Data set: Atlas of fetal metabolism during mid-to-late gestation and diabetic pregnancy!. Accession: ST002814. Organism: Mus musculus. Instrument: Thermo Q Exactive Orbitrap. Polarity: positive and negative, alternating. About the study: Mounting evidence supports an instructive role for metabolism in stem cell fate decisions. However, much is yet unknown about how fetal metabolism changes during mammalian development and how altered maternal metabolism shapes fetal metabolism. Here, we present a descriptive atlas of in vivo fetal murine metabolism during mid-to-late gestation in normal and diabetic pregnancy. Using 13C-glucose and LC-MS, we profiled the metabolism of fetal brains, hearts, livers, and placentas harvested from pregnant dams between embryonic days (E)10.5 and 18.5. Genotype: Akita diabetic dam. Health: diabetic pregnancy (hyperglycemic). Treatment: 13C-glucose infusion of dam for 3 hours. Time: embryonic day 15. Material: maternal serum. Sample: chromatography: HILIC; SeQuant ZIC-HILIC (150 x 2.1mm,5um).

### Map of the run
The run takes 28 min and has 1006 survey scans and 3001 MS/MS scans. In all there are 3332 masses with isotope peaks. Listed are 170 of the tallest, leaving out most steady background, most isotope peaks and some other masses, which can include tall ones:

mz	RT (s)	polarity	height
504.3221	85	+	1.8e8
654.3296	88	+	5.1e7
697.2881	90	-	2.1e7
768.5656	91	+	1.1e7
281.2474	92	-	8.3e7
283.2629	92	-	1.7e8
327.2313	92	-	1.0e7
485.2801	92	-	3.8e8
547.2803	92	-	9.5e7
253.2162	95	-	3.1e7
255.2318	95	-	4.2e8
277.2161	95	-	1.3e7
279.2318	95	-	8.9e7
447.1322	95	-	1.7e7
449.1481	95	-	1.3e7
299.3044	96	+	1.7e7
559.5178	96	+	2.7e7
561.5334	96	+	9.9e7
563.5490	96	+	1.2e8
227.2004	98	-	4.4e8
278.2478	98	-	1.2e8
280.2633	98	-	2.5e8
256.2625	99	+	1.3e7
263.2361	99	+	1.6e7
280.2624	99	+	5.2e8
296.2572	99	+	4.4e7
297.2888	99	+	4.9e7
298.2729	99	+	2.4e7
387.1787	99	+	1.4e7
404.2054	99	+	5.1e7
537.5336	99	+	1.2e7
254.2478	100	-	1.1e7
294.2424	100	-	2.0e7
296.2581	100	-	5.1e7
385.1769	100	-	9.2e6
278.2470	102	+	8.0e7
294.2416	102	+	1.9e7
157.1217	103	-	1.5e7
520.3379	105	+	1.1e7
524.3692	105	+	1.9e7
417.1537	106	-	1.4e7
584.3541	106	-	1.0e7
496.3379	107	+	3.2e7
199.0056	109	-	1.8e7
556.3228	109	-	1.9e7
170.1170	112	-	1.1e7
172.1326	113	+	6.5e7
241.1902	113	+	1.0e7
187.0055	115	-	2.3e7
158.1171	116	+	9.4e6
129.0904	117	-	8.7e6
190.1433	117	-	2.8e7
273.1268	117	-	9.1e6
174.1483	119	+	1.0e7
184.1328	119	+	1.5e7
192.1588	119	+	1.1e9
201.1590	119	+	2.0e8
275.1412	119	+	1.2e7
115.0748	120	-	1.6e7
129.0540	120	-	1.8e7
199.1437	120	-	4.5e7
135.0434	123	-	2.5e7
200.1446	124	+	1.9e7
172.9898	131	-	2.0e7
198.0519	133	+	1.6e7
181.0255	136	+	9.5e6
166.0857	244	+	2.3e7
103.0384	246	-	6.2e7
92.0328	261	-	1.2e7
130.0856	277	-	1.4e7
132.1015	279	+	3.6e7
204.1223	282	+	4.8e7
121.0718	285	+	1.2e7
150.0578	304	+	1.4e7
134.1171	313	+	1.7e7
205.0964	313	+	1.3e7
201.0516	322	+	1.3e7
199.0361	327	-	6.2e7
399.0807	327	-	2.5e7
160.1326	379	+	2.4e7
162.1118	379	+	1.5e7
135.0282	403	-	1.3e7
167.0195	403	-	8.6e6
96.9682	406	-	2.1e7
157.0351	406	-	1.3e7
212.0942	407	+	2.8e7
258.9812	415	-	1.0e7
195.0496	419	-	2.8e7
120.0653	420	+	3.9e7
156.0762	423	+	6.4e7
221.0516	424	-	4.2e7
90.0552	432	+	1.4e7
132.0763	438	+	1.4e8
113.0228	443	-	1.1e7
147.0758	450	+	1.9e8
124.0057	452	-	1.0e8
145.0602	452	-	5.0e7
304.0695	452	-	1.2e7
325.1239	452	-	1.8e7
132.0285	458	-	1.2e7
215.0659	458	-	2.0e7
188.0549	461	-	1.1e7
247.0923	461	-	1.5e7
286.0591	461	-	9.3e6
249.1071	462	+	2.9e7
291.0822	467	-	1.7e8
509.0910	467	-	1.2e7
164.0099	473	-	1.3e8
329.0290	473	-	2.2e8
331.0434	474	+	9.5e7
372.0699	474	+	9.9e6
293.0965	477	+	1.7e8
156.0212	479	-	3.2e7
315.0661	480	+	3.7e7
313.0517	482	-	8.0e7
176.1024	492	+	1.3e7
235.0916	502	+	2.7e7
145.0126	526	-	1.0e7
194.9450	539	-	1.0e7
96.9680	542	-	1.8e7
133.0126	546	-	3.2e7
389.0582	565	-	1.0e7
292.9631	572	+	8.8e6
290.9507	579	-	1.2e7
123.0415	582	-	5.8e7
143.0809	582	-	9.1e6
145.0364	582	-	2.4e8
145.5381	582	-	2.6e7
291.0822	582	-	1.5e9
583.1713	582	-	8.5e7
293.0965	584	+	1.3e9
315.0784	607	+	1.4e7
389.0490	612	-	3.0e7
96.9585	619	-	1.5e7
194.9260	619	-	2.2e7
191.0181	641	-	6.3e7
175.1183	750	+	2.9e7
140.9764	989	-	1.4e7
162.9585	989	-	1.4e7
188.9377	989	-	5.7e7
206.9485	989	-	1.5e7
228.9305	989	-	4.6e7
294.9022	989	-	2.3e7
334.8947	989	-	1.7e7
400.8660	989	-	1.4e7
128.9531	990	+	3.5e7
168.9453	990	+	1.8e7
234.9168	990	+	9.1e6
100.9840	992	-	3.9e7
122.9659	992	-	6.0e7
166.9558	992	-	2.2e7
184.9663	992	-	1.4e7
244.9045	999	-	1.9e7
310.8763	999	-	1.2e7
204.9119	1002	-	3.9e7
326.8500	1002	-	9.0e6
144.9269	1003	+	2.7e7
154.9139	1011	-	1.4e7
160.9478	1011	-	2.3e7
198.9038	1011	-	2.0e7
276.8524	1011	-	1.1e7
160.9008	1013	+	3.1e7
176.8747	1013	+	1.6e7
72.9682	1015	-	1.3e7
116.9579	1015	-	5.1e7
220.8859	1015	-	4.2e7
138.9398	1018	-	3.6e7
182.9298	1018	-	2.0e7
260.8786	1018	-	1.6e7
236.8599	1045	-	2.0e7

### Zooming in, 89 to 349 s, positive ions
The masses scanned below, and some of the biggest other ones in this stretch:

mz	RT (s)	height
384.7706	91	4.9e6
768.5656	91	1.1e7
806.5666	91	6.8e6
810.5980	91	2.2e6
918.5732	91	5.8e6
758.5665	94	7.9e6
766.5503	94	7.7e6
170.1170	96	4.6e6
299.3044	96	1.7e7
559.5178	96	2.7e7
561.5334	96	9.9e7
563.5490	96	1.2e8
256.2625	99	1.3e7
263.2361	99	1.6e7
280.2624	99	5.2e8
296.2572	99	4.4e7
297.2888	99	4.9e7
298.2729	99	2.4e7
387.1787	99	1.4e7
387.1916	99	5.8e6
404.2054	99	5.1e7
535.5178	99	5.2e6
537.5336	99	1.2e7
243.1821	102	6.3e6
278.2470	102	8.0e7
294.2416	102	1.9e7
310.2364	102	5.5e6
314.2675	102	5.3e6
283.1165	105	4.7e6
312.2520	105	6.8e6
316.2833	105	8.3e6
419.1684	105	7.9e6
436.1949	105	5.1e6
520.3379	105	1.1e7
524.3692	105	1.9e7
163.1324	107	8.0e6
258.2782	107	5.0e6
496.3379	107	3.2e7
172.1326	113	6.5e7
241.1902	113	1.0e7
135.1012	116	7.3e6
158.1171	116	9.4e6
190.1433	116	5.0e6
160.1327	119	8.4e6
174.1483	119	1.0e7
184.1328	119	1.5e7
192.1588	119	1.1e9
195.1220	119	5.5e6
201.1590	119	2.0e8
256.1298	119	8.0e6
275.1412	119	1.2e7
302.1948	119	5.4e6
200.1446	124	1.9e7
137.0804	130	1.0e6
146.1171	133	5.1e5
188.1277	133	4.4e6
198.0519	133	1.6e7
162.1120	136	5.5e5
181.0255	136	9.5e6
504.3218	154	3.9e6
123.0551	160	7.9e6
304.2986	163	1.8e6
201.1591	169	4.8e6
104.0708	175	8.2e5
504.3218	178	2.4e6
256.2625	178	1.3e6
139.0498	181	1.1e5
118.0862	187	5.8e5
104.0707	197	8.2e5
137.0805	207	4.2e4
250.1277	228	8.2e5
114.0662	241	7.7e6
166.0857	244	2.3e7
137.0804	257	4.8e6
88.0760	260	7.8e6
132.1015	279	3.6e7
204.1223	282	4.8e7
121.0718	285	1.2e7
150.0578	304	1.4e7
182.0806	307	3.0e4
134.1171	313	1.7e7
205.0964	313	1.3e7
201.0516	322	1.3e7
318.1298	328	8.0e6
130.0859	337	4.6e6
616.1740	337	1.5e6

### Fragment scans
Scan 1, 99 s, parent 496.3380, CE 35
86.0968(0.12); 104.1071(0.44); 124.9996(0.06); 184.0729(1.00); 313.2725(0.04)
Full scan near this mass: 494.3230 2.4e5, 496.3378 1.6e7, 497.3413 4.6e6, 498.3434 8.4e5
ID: [M+H]+ of LPC 16:0, C24H50NO7P (rule-based lipid annotation).
Fragment ions: m/z 86.0968 C5H12N+; m/z 104.1071 C5H14NO+; m/z 124.9996 C2H6O4P+; m/z 184.0729 C5H15NO4P+

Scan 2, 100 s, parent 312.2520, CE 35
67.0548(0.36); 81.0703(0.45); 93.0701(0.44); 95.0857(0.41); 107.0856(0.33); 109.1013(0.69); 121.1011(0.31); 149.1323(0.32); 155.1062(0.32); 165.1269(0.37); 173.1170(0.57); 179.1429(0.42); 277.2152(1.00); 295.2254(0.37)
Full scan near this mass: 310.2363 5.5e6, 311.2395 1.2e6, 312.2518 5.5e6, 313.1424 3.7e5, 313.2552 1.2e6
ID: Ion formula C18H34NO3+; adduct and structure open. Confidence 1.00.
Fragment ions: m/z 67.0548 C5H7+; m/z 81.0703 C6H9+; m/z 93.0701 C7H9+; m/z 95.0857 C7H11+; m/z 107.0856 C8H11+; m/z 109.1013 C8H13+; m/z 121.1011 C9H13+; m/z 149.1323 C11H17+; m/z 155.1062 C9H15O2+; m/z 165.1269 C11H17O+; m/z 173.1170 C9H17O3+; m/z 179.1429 C12H19O+; m/z 277.2152 C18H29O2+ loss of H2O + NH3; m/z 295.2254 C18H31O3+ loss of NH3

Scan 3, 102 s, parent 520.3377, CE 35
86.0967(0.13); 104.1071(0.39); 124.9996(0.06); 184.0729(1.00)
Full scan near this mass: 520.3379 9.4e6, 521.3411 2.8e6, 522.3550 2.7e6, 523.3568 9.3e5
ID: [M+H]+ of LPC 18:2, C26H50NO7P (rule-based lipid annotation). Double-bond position and branching are not determined.
Fragment ions: m/z 86.0967 C5H12N+; m/z 104.1071 C5H14NO+; m/z 124.9996 C2H6O4P+; m/z 184.0729 C5H15NO4P+

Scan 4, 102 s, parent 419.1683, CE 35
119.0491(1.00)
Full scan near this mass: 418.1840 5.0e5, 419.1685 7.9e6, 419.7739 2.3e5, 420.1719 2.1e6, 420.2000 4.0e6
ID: Ion formula C22H27O8+; adduct and structure open. Confidence 0.96. Class: Benzene and substituted derivatives.
Fragment ions: m/z 119.0491 C8H7O+
Ranked candidates for C22H26O8 [M+H]+: Cc1ccc(C(=O)OCC(O)C(O)C(O)C(O)COC(=O)c2ccc(C)cc2)cc1 (in silico) 0.14; other 0.86

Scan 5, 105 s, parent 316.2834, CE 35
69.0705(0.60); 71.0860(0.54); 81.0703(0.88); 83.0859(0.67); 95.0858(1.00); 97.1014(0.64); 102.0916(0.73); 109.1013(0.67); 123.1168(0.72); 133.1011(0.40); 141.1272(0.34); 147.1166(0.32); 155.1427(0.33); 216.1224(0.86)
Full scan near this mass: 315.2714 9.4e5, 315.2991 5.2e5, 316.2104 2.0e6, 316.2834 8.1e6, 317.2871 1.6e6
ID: Ion formula C18H38NO3+; adduct and structure open. Confidence 0.97.
Fragment ions: m/z 69.0705 C5H9+; m/z 71.0860 C5H11+; m/z 81.0703 C6H9+; m/z 83.0859 C6H11+; m/z 95.0858 C7H11+; m/z 97.1014 C7H13+; m/z 109.1013 C8H13+; m/z 123.1168 C9H15+; m/z 133.1011 C10H13+; m/z 141.1272 C9H17O+; m/z 147.1166 C11H15+; m/z 155.1427 C10H19O+

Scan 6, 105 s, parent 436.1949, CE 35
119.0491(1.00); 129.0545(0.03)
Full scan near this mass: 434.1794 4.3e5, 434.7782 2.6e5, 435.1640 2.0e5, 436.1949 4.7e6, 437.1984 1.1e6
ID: C22H30NO8+; most likely C22H26O8 as [M+NH4]+. No structure assigned. Confidence 0.99. Class: Benzene and substituted derivatives.
Fragment ions: m/z 119.0491 C8H7O+

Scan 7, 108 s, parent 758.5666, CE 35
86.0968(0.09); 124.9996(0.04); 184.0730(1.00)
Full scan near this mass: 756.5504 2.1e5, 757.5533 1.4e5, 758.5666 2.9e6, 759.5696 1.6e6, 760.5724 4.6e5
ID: Level 3: PC 34:2 | C42H80NO8P | [M+H]+. Sum composition; the individual chains are not resolved.
Fragment ions: m/z 86.0968 C5H12N+; m/z 124.9996 C2H6O4P+; m/z 184.0730 C5H15NO4P+

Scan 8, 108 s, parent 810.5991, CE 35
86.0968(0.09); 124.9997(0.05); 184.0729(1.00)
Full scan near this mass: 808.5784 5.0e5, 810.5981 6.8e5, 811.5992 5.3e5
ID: phosphatidylcholine; PC 38:4; C46H84NO8P; [M+H]+. Only the total of carbons and double bonds is known.
Fragment ions: m/z 86.0968 C5H12N+; m/z 124.9997 C2H6O4P+; m/z 184.0729 C5H15NO4P+

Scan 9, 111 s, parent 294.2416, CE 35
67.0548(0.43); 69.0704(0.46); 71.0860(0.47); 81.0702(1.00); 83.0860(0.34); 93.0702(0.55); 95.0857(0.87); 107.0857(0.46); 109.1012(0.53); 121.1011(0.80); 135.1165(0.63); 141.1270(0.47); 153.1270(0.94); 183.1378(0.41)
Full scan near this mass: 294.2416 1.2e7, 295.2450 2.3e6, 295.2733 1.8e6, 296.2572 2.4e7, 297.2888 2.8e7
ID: Best ion formula, uncertain: C18H32NO2+. Confidence 0.88.
Fragment ions: m/z 67.0548 C5H7+; m/z 69.0704 C5H9+; m/z 71.0860 C5H11+; m/z 81.0702 C6H9+; m/z 83.0860 C6H11+; m/z 93.0702 C7H9+; m/z 95.0857 C7H11+; m/z 107.0857 C8H11+; m/z 109.1012 C8H13+; m/z 121.1011 C9H13+; m/z 135.1165 C10H15+; m/z 141.1270 C9H17O+; m/z 153.1270 C10H17O+; m/z 183.1378 C11H19O2+

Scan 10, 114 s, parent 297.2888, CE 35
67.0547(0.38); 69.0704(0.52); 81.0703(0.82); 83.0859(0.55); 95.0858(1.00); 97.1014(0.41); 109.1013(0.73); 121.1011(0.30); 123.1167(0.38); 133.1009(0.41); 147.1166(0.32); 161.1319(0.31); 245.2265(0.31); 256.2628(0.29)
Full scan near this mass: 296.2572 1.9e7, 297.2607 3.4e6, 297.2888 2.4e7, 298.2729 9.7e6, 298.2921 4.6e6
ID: Ion formula C18H37N2O+; adduct and structure open. This ion alone may not settle the call. Confidence 0.98.
Fragment ions: m/z 67.0547 C5H7+; m/z 69.0704 C5H9+; m/z 81.0703 C6H9+; m/z 83.0859 C6H11+; m/z 95.0858 C7H11+; m/z 97.1014 C7H13+; m/z 109.1013 C8H13+; m/z 121.1011 C9H13+; m/z 123.1167 C9H15+; m/z 133.1009 C10H13+; m/z 147.1166 C11H15+; m/z 161.1319 C12H17+; m/z 256.2628 C16H34NO+ loss of C2H3N

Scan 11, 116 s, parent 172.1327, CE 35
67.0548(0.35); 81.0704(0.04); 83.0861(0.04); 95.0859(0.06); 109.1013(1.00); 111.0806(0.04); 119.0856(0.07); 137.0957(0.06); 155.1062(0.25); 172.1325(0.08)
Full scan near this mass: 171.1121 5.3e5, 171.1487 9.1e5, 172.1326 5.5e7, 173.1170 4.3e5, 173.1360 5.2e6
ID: Ion formula C9H18NO2+; adduct and structure open. Confidence 1.00.
Fragment ions: m/z 67.0548 C5H7+; m/z 81.0704 C6H9+ loss of C3H9NO2; m/z 83.0861 C6H11+ loss of C3H7NO2; m/z 95.0859 C7H11+ loss of C2H7NO2; m/z 109.1013 C8H13+ loss of CH5NO2; m/z 119.0856 C9H11+ loss of 2 H2O + NH3; m/z 137.0957 C9H13O+ loss of H2O + NH3; m/z 155.1062 C9H15O2+ loss of NH3; m/z 172.1325 C9H18NO2+ precursor

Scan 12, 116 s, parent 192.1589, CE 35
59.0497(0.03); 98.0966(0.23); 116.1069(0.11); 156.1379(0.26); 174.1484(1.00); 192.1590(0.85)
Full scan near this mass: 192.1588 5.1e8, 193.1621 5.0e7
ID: Level 2: Triisopropanolamine | C9H21NO3 | [M+H]+ | CC(O)CN(CC(C)O)CC(C)O.
Fragment ions: m/z 59.0497 C3H7O+; m/z 98.0966 C6H12N+; m/z 116.1069 C6H14NO+ loss of C3H8O2; m/z 156.1379 C9H18NO+ loss of 2 H2O; m/z 174.1484 C9H20NO2+ loss of H2O; m/z 192.1590 C9H22NO3+ precursor

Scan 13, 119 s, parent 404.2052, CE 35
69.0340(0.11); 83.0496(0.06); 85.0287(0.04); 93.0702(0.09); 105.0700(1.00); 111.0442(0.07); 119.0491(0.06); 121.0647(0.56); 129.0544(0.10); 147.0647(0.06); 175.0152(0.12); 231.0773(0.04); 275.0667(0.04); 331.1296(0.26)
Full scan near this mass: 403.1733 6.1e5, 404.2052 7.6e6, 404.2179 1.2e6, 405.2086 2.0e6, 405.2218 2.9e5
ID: C22H30NO6+; most likely C22H26O6 as [M+NH4]+. No structure assigned. Confidence 0.96.
Fragment ions: m/z 69.0340 C4H5O+; m/z 83.0496 C5H7O+; m/z 93.0702 C7H9+; m/z 105.0700 C8H9+; m/z 111.0442 C6H7O2+; m/z 119.0491 C8H7O+; m/z 121.0647 C8H9O+; m/z 129.0544 C6H9O3+; m/z 147.0647 C6H11O4+
Ranked candidates for C22H26O6 [M+NH4]+: Cc1ccc(C2OC3COC(c4ccc(C)cc4)OC3C(C(O)CO)O2)cc1 0.47; Cc1ccc(C2OCC(C(O)C(O)C3COC(c4ccc(C)cc4)O3)O2)cc1 0.09; Cc1ccccc1C1OC2COC(c3ccccc3C)OC2C(C(O)CO)O1 0.04; Cc1ccc(C2OCC(C3OC(c4ccc(C)cc4)OC3C(O)CO)O2)cc1 0.03; other 0.37

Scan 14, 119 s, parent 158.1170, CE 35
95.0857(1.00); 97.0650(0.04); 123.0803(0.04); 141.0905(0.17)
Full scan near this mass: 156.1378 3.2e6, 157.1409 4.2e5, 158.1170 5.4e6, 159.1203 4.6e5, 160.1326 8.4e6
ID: Ion formula C8H16NO2+; adduct and structure open. Confidence 1.00.
Fragment ions: m/z 95.0857 C7H11+ loss of CH5NO2; m/z 97.0650 C6H9O+ loss of C2H7NO; m/z 123.0803 C8H11O+ loss of H2O + NH3; m/z 141.0905 C8H13O2+ loss of NH3

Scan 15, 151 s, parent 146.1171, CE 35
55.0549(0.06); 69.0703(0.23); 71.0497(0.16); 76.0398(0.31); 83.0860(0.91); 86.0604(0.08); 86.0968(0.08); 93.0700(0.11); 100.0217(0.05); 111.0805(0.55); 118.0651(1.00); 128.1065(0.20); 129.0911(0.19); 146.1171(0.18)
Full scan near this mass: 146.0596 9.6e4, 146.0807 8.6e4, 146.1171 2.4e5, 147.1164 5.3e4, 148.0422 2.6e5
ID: Ion formula C7H16NO2+; adduct and structure open. Confidence 1.00.
Fragment ions: m/z 55.0549 C4H7+ loss of C3H9NO2; m/z 69.0703 C5H9+ loss of C2H7NO2; m/z 71.0497 C4H7O+ loss of C3H9NO; m/z 76.0398 C2H6NO2+ loss of C5H10; m/z 83.0860 C6H11+ loss of CH5NO2; m/z 86.0604 C4H8NO+ loss of C3H8O; m/z 86.0968 C5H12N+ loss of C2H4O2; m/z 93.0700 C7H9+ loss of 2 H2O + NH3; m/z 111.0805 C7H11O+ loss of H2O + NH3; m/z 128.1065 C7H14NO+ loss of H2O; m/z 129.0911 C7H13O2+ loss of NH3; m/z 146.1171 C7H16NO2+ precursor

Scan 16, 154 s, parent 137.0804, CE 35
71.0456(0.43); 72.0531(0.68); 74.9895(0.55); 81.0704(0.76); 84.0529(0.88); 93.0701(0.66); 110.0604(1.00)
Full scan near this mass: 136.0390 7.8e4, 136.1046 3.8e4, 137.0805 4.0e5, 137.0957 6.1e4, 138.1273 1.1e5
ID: Best ion formula, uncertain: C5H13O4+. Some main peaks are unassigned, so the spectrum may be mixed.

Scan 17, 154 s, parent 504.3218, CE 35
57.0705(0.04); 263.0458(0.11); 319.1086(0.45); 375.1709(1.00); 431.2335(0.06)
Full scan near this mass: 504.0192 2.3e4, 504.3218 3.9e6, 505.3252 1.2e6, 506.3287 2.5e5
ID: [M+NH4]+ of C29H43O4P; best candidate, uncertain: CC(C)(C)c1cc2c(c(C(C)(C)C)c1)OP(=O)(O)Oc1c(cc(C(C)(C)C)cc1C(C)(C)C)C2. Confidence 0.62.
Fragment ions: m/z 57.0705 C4H9+; m/z 263.0458 C13H12O4P+; m/z 319.1086 C17H20O4P+; m/z 375.1709 C21H28O4P+; m/z 431.2335 C25H36O4P+ loss of C4H11N
Ranked candidates for C29H43O4P [M+NH4]+: CC(C)(C)c1cc2c(c(C(C)(C)C)c1)OP(=O)(O)Oc1c(cc(C(C)(C)C)cc1C(C)(C)C)C2 0.62; other 0.38

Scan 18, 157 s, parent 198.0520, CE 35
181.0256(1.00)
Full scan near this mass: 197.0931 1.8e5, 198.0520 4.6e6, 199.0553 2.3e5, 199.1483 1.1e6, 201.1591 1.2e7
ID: Best ion formula, uncertain: C5H13NO5P+. Confidence 0.57.
Fragment ions: m/z 181.0256 C5H10O5P+ loss of NH3

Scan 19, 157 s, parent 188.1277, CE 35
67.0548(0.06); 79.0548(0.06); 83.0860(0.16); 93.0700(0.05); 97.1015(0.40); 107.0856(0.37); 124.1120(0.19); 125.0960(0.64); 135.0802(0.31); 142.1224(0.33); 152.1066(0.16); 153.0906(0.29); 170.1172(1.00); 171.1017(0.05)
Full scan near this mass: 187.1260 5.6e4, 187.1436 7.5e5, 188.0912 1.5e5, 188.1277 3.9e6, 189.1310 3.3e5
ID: [M+H]+ of C9H17NO3; best candidate, uncertain: 9-amino-9-oxononanoic acid, NC(=O)CCCCCCCC(=O)O. Confidence 0.53. Class: Fatty Acyls.
Fragment ions: m/z 67.0548 C5H7+; m/z 79.0548 C6H7+; m/z 83.0860 C6H11+; m/z 93.0700 C7H9+; m/z 97.1015 C7H13+ loss of C2H5NO3; m/z 107.0856 C8H11+; m/z 124.1120 C8H14N+ loss of CH2O2 + H2O; m/z 125.0960 C8H13O+ loss of CH5NO2; m/z 135.0802 C9H11O+ loss of 2 H2O + NH3; m/z 142.1224 C8H16NO+ loss of CH2O2; m/z 152.1066 C9H14NO+ loss of 2 H2O; m/z 153.0906 C9H13O2+ loss of H2O + NH3; m/z 170.1172 C9H16NO2+ loss of H2O; m/z 171.1017 C9H15O3+ loss of NH3
Ranked candidates for C9H17NO3 [M+H]+: 9-amino-9-oxononanoic acid, NC(=O)CCCCCCCC(=O)O 0.53; 8-amino-7-oxononanoic acid, CC(N)C(=O)CCCCCC(=O)O 0.07; 8-amino-2-methyl-8-oxooctanoic acid, CC(CCCCCC(N)=O)C(=O)O 0.05; other 0.35

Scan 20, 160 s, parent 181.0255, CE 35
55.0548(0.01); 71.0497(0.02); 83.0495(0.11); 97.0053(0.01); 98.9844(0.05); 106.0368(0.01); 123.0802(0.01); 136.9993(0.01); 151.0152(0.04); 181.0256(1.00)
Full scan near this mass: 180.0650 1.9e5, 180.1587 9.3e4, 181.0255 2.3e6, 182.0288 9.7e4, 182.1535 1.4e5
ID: Appears at about the same time as scan 18, whose fragments include this mass, so it may be a piece formed before the scan. Without that clue: C5H10O5P+; most likely C5H9O5P as [M+H]+. No structure assigned. Confidence 0.70.
Fragment ions: m/z 55.0548 C4H7+; m/z 71.0497 C4H7O+; m/z 83.0495 C5H7O+ loss of H3PO4; m/z 97.0053 CH6O3P+ loss of C4H4O2; m/z 98.9844 H4O4P+ loss of C5H6O; m/z 136.9993 C3H6O4P+ loss of C2H4O; m/z 151.0152 C4H8O4P+ loss of CH2O; m/z 181.0256 C5H10O5P+ precursor
Ranked candidates for C5H9O5P [M+H]+: O=P12OCC(CO)(CO1)CO2 0.31; O=P1(O)OCC2(COC2)CO1 (in silico) 0.06; other 0.63

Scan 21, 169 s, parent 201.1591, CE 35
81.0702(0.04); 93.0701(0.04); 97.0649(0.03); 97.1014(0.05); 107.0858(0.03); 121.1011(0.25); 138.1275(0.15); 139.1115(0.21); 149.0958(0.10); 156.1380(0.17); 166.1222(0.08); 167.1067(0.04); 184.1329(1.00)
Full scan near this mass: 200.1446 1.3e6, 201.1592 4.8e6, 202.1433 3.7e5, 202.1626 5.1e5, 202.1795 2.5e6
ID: [M+H]+ of C10H20N2O2; best candidate, uncertain: decanediamide, NC(=O)CCCCCCCCC(N)=O. Confidence 0.63. Class: Fatty Acyls.
Fragment ions: m/z 97.1014 C7H13+; m/z 121.1011 C9H13+; m/z 138.1275 C9H16N+ loss of CH5NO2; m/z 139.1115 C9H15O+ loss of CH6N2O; m/z 156.1380 C9H18NO+ loss of CH3NO; m/z 166.1222 C10H16NO+ loss of H2O + NH3; m/z 184.1329 C10H18NO2+ loss of NH3
Ranked candidates for C10H20N2O2 [M+H]+: decanediamide, NC(=O)CCCCCCCCC(N)=O 0.63; 2-methylnonanediamide, CC(CCCCCCC(N)=O)C(N)=O 0.03; other 0.34

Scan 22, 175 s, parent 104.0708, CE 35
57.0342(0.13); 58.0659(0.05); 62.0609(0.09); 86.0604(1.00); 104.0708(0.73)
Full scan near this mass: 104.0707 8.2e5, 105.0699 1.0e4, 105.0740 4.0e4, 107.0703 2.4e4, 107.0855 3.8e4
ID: Tentatively 3-aminoisobutanoic acid, CC(CN)C(=O)O or a related isomer (C4H9NO2, [M+H]+). Confidence 0.70.
Fragment ions: m/z 57.0342 C3H5O+ loss of CH5NO; m/z 58.0659 C3H8N+ loss of CH2O2; m/z 62.0609 C2H8NO+ loss of C2H2O; m/z 86.0604 C4H8NO+ loss of H2O; m/z 104.0708 C4H10NO2+ precursor
Ranked candidates for C4H9NO2 [M+H]+: 3-aminoisobutanoic acid, CC(CN)C(=O)O 0.40; other 0.60

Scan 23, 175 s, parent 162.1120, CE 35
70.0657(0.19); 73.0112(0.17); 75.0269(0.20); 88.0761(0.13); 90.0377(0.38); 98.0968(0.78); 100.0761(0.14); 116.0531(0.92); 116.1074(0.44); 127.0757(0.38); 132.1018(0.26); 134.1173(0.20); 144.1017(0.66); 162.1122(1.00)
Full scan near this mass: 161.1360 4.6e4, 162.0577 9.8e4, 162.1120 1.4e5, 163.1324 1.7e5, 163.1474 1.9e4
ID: Ion formula C7H16NO3+; adduct and structure open. Confidence 1.00. Class: Carboxylic acids and derivatives.
Fragment ions: m/z 70.0657 C4H8N+ loss of C3H8O3; m/z 88.0761 C4H10NO+ loss of C3H6O2; m/z 98.0968 C6H12N+ loss of CH2O2 + H2O; m/z 100.0761 C5H10NO+ loss of C2H6O2; m/z 116.1074 C6H14NO+ loss of CH2O2; m/z 127.0757 C7H11O2+ loss of H2O + NH3; m/z 132.1018 C6H14NO2+ loss of CH2O; m/z 134.1173 C6H16NO2+ loss of CO; m/z 144.1017 C7H14NO2+ loss of H2O; m/z 162.1122 C7H16NO3+ precursor

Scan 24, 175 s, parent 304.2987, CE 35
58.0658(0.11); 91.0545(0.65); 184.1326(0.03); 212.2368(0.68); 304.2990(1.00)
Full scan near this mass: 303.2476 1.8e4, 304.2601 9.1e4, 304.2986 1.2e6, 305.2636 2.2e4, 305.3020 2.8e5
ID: Ion formula C21H38N+; adduct and structure open. Confidence 1.00. Class: Benzene and substituted derivatives.
Fragment ions: m/z 58.0658 C3H8N+; m/z 91.0545 C7H7+; m/z 212.2368 C14H30N+ loss of C7H8; m/z 304.2990 C21H38N+ precursor

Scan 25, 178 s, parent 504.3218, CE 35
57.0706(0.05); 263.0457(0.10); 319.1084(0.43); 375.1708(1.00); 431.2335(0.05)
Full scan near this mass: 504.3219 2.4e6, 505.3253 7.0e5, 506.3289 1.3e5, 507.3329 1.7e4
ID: [M+NH4]+ of C29H43O4P; best candidate, uncertain: CC(C)(C)c1cc2c(c(C(C)(C)C)c1)OP(=O)(O)Oc1c(cc(C(C)(C)C)cc1C(C)(C)C)C2. Confidence 0.61.
Fragment ions: m/z 57.0706 C4H9+; m/z 263.0457 C13H12O4P+; m/z 319.1084 C17H20O4P+; m/z 375.1708 C21H28O4P+; m/z 431.2335 C25H36O4P+ loss of C4H11N
Ranked candidates for C29H43O4P [M+NH4]+: CC(C)(C)c1cc2c(c(C(C)(C)C)c1)OP(=O)(O)Oc1c(cc(C(C)(C)C)cc1C(C)(C)C)C2 0.61; other 0.39

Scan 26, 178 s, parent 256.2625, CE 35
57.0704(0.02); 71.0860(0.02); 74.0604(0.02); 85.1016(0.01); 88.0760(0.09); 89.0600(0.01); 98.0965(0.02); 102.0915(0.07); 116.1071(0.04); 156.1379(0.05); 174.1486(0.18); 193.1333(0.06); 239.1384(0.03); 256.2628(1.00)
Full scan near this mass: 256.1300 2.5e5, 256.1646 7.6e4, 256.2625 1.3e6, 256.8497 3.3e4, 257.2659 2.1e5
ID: [M+H]+ of C16H33NO; probably Palmitamide, CCCCCCCCCCCCCCCC(N)=O or a near isomer. Confidence 0.88. Class: Fatty Acyls.
Fragment ions: m/z 57.0704 C4H9+; m/z 71.0860 C5H11+; m/z 74.0604 C3H8NO+; m/z 85.1016 C6H13+; m/z 88.0760 C4H10NO+; m/z 98.0965 C6H12N+; m/z 102.0915 C5H12NO+; m/z 116.1071 C6H14NO+; m/z 156.1379 C9H18NO+; m/z 256.2628 C16H34NO+ precursor

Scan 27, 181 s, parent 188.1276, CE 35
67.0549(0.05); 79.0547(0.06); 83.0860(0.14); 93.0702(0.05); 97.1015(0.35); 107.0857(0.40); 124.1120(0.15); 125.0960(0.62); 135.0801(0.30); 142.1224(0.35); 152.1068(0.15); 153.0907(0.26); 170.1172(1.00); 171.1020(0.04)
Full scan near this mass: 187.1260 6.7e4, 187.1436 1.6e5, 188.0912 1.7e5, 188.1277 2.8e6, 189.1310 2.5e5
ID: [M+H]+ of C9H17NO3; best candidate, uncertain: 9-amino-9-oxononanoic acid, NC(=O)CCCCCCCC(=O)O. Confidence 0.53. Class: Fatty Acyls.
Fragment ions: m/z 67.0549 C5H7+; m/z 79.0547 C6H7+; m/z 83.0860 C6H11+; m/z 93.0702 C7H9+; m/z 97.1015 C7H13+ loss of C2H5NO3; m/z 107.0857 C8H11+; m/z 124.1120 C8H14N+ loss of CH2O2 + H2O; m/z 125.0960 C8H13O+ loss of CH5NO2; m/z 135.0801 C9H11O+ loss of 2 H2O + NH3; m/z 142.1224 C8H16NO+ loss of CH2O2; m/z 152.1068 C9H14NO+ loss of 2 H2O; m/z 153.0907 C9H13O2+ loss of H2O + NH3; m/z 170.1172 C9H16NO2+ loss of H2O; m/z 171.1020 C9H15O3+ loss of NH3
Ranked candidates for C9H17NO3 [M+H]+: 9-amino-9-oxononanoic acid, NC(=O)CCCCCCCC(=O)O 0.53; 8-amino-7-oxononanoic acid, CC(N)C(=O)CCCCCC(=O)O 0.07; 8-amino-2-methyl-8-oxooctanoic acid, CC(CCCCCC(N)=O)C(=O)O 0.05; other 0.35

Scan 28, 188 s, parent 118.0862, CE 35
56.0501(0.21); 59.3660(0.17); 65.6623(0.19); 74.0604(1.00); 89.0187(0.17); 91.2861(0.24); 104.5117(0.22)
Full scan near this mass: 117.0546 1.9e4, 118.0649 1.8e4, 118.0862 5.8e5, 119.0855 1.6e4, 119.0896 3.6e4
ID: Best ion formula, uncertain: C5H12NO2+. Confidence 0.89.
Fragment ions: m/z 56.0501 C3H6N+ loss of C2H6O2; m/z 74.0604 C3H8NO+ loss of C2H4O

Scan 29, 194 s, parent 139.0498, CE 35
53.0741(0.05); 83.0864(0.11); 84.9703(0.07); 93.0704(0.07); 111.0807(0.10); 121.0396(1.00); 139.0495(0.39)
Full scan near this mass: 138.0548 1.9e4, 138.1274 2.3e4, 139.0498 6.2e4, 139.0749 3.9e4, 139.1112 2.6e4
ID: [M+H]+ of C6H6N2O2; best candidate, uncertain: Urocanic acid, O=C(O)C=Cc1cnc[nH]1. Confidence 0.62. The spectrum may be mixed.
Fragment ions: m/z 121.0396 C6H5N2O+ loss of H2O; m/z 139.0495 C6H7N2O2+ precursor
Ranked candidates for C6H6N2O2 [M+H]+: Urocanic acid, O=C(O)C=Cc1cnc[nH]1 0.62; other 0.38

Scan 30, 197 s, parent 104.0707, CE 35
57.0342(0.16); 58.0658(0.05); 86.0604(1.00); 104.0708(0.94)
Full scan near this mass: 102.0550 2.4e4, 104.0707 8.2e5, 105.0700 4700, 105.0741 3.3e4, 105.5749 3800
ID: Tentatively 3-aminoisobutanoic acid, CC(CN)C(=O)O or a related isomer (C4H9NO2, [M+H]+). Confidence 0.70.
Fragment ions: m/z 57.0342 C3H5O+ loss of CH5NO; m/z 58.0658 C3H8N+ loss of CH2O2; m/z 86.0604 C4H8NO+ loss of H2O; m/z 104.0708 C4H10NO2+ precursor
Ranked candidates for C4H9NO2 [M+H]+: 3-aminoisobutanoic acid, CC(CN)C(=O)O 0.40; other 0.60

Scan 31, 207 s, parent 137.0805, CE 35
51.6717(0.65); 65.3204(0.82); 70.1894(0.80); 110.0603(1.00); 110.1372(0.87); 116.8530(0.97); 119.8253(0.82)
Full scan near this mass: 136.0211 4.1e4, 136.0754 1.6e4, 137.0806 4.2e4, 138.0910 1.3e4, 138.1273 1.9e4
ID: Best ion formula, uncertain: C5H13O4+. Some main peaks are unassigned, so the spectrum may be mixed.

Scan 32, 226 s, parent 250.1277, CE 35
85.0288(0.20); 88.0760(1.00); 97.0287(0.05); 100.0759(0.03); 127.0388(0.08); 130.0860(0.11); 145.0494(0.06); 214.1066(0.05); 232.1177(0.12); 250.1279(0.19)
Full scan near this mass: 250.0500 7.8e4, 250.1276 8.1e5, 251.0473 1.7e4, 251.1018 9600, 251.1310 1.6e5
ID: C10H20NO6+; most likely C10H19NO6 as [M+H]+. No structure assigned. Confidence 0.91.
Fragment ions: m/z 85.0288 C4H5O2+; m/z 88.0760 C4H10NO+; m/z 97.0287 C5H5O2+; m/z 127.0388 C6H7O3+; m/z 130.0860 C6H12NO2+; m/z 145.0494 C6H9O4+; m/z 214.1066 C10H16NO4+ loss of 2 H2O; m/z 232.1177 C10H18NO5+ loss of H2O; m/z 250.1279 C10H20NO6+ precursor
Ranked candidates for C10H19NO6 [M+H]+: 2-(hydroxymethyl)-6-morpholin-4-yloxane-3,4,5-triol, OCC1OC(N2CCOCC2)C(O)C(O)C1O 0.09; N-[3,4,5-trihydroxy-6-(hydroxymethyl)oxan-2-yl]butanamide, CCCC(=O)NC1OC(CO)C(O)C(O)C1O 0.03; other 0.88

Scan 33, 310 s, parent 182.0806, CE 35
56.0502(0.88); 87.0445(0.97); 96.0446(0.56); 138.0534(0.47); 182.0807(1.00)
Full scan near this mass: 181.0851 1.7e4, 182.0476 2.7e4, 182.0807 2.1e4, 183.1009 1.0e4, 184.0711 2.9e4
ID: C9H12NO3+; most likely C9H11NO3 as [M+H]+. No structure assigned. Confidence 0.81. The spectrum may be mixed.
Fragment ions: m/z 56.0502 C3H6N+; m/z 87.0445 C4H7O2+ loss of C5H5NO; m/z 96.0446 C5H6NO+ loss of C4H6O2; m/z 182.0807 C9H12NO3+ precursor
Ranked candidates for C9H11NO3 [M+H]+: 1-(4-hydroxy-1,5-dimethylpyrrol-2-yl)propane-1,2-dione, CC(=O)C(=O)c1cc(O)c(C)n1C 0.07; 4-pyridin-2-yloxybutanoic acid, O=C(O)CCCOc1ccccn1 0.04; CNC1=CC2OC2(C=CC(=O)O)C1 0.03; 3-(1,3-dioxolan-2-ylmethoxy)pyridine, c1cncc(OCC2OCCO2)c1 0.03; other 0.83

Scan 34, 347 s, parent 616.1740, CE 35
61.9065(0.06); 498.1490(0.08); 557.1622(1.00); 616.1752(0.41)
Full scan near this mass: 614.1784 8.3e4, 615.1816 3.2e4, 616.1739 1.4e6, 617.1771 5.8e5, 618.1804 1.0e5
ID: Formula candidates: C28H30N3O13+ 0.09.

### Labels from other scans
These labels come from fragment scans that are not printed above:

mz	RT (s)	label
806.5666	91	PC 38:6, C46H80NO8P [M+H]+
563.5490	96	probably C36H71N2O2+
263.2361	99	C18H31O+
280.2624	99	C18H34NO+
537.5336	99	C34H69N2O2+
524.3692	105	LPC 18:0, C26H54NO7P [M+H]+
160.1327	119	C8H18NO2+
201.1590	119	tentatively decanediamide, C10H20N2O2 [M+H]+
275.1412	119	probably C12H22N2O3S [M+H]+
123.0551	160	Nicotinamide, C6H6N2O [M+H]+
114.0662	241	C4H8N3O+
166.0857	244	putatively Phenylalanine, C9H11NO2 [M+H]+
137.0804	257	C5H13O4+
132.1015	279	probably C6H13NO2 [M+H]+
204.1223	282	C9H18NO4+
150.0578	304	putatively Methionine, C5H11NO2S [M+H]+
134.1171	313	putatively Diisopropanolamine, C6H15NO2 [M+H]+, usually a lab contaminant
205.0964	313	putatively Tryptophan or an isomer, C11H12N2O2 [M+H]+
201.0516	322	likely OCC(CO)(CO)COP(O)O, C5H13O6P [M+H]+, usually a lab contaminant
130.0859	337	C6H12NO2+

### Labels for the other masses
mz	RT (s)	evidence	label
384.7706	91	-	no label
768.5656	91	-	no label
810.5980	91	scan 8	PC 38:4, C46H84NO8P [M+H]+
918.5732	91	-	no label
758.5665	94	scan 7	PC 34:2, C42H80NO8P [M+H]+
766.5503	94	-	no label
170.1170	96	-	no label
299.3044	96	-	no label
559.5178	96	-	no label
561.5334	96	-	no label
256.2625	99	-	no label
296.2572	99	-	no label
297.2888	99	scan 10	probably C18H37N2O+
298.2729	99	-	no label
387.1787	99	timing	probably [M+H]+ of the molecule that gives 404.2054 (C22H26O6)
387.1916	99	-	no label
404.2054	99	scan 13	probably C22H26O6 [M+NH4]+
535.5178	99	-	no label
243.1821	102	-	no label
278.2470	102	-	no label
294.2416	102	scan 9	tentatively C18H32NO2+
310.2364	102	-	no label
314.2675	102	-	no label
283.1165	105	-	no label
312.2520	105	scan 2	C18H34NO3+
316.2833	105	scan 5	C18H38NO3+
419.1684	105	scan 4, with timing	probably [M+H]+ of the molecule that gives 436.1949 (C22H26O8)
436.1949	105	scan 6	probably C22H26O8 [M+NH4]+
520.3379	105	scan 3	LPC 18:2, C26H50NO7P [M+H]+
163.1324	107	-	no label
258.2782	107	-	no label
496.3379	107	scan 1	LPC 16:0, C24H50NO7P [M+H]+
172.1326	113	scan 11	C9H18NO2+
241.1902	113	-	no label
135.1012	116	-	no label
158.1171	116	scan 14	C8H16NO2+, in a PEG-type series, so probably a contaminant
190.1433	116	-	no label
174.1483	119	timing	probably [M+H-H2O]+ of the molecule that gives 192.1588 (putatively Triisopropanolamine), usually a lab contaminant
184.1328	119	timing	probably [M+H-NH3]+ of the molecule that gives 201.1590 (tentatively decanediamide)
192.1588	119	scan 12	putatively Triisopropanolamine, C9H21NO3 [M+H]+, usually a lab contaminant
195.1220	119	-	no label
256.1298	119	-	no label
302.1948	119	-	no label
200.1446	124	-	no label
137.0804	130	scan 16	tentatively C5H13O4+ (the spectrum may be mixed)
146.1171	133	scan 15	C7H16NO2+
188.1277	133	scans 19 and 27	tentatively 9-amino-9-oxononanoic acid, C9H17NO3 [M+H]+
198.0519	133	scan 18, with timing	probably [M+NH4]+ of the molecule that gives 181.0255 (C5H9O5P)
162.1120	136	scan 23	C7H16NO3+
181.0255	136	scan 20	probably C5H9O5P [M+H]+
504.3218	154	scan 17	tentatively CC(C)(C)c1cc2c(c(C(C)(C)C)c1)OP(=O)(O)Oc1c(cc(C(C)(C)C)cc1C(C)(C)C)C2, C29H43O4P [M+NH4]+, usually a lab contaminant
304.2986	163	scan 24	C21H38N+
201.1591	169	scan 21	tentatively decanediamide, C10H20N2O2 [M+H]+
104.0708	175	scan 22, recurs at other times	tentatively 3-aminoisobutanoic acid or an isomer, C4H9NO2 [M+H]+ (perhaps background, or a peak's tail)
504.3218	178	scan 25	tentatively CC(C)(C)c1cc2c(c(C(C)(C)C)c1)OP(=O)(O)Oc1c(cc(C(C)(C)C)cc1C(C)(C)C)C2, C29H43O4P [M+NH4]+, usually a lab contaminant
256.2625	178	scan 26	likely Palmitamide or an isomer, C16H33NO [M+H]+, usually a lab contaminant
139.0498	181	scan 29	tentatively Urocanic acid, C6H6N2O2 [M+H]+ (the spectrum may be mixed)
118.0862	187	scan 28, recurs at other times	tentatively C5H12NO2+ (perhaps background, or a peak's tail)
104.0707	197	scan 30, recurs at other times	tentatively 3-aminoisobutanoic acid or an isomer, C4H9NO2 [M+H]+ (perhaps background, or a peak's tail)
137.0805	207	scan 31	tentatively C5H13O4+ (the spectrum may be mixed)
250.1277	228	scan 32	probably C10H19NO6 [M+H]+
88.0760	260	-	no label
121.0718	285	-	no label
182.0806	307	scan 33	probably C9H11NO3 [M+H]+ (the spectrum may be mixed)
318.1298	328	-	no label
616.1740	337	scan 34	no label

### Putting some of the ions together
- At 99 s, 2 masses probably come from one molecule, C22H26O6: 404.2054 [M+NH4]+ and 387.1787 [M+H]+.
- At 105 s, 2 masses probably come from one molecule, C22H26O8: 436.1949 [M+NH4]+ and 419.1684 [M+H]+.
- At 119 s, 2 masses probably come from one molecule, putatively Triisopropanolamine (C9H21NO3), usually a lab contaminant: 192.1588 [M+H]+ and 174.1483 [M+H-H2O]+.
- At 119 s, 2 masses probably come from one molecule, tentatively decanediamide (C10H20N2O2): 201.1590 [M+H]+ and 184.1328 [M+H-NH3]+.
- At 136 s, 2 masses probably come from one molecule, C5H9O5P: 181.0255 [M+H]+ and 198.0519 [M+NH4]+.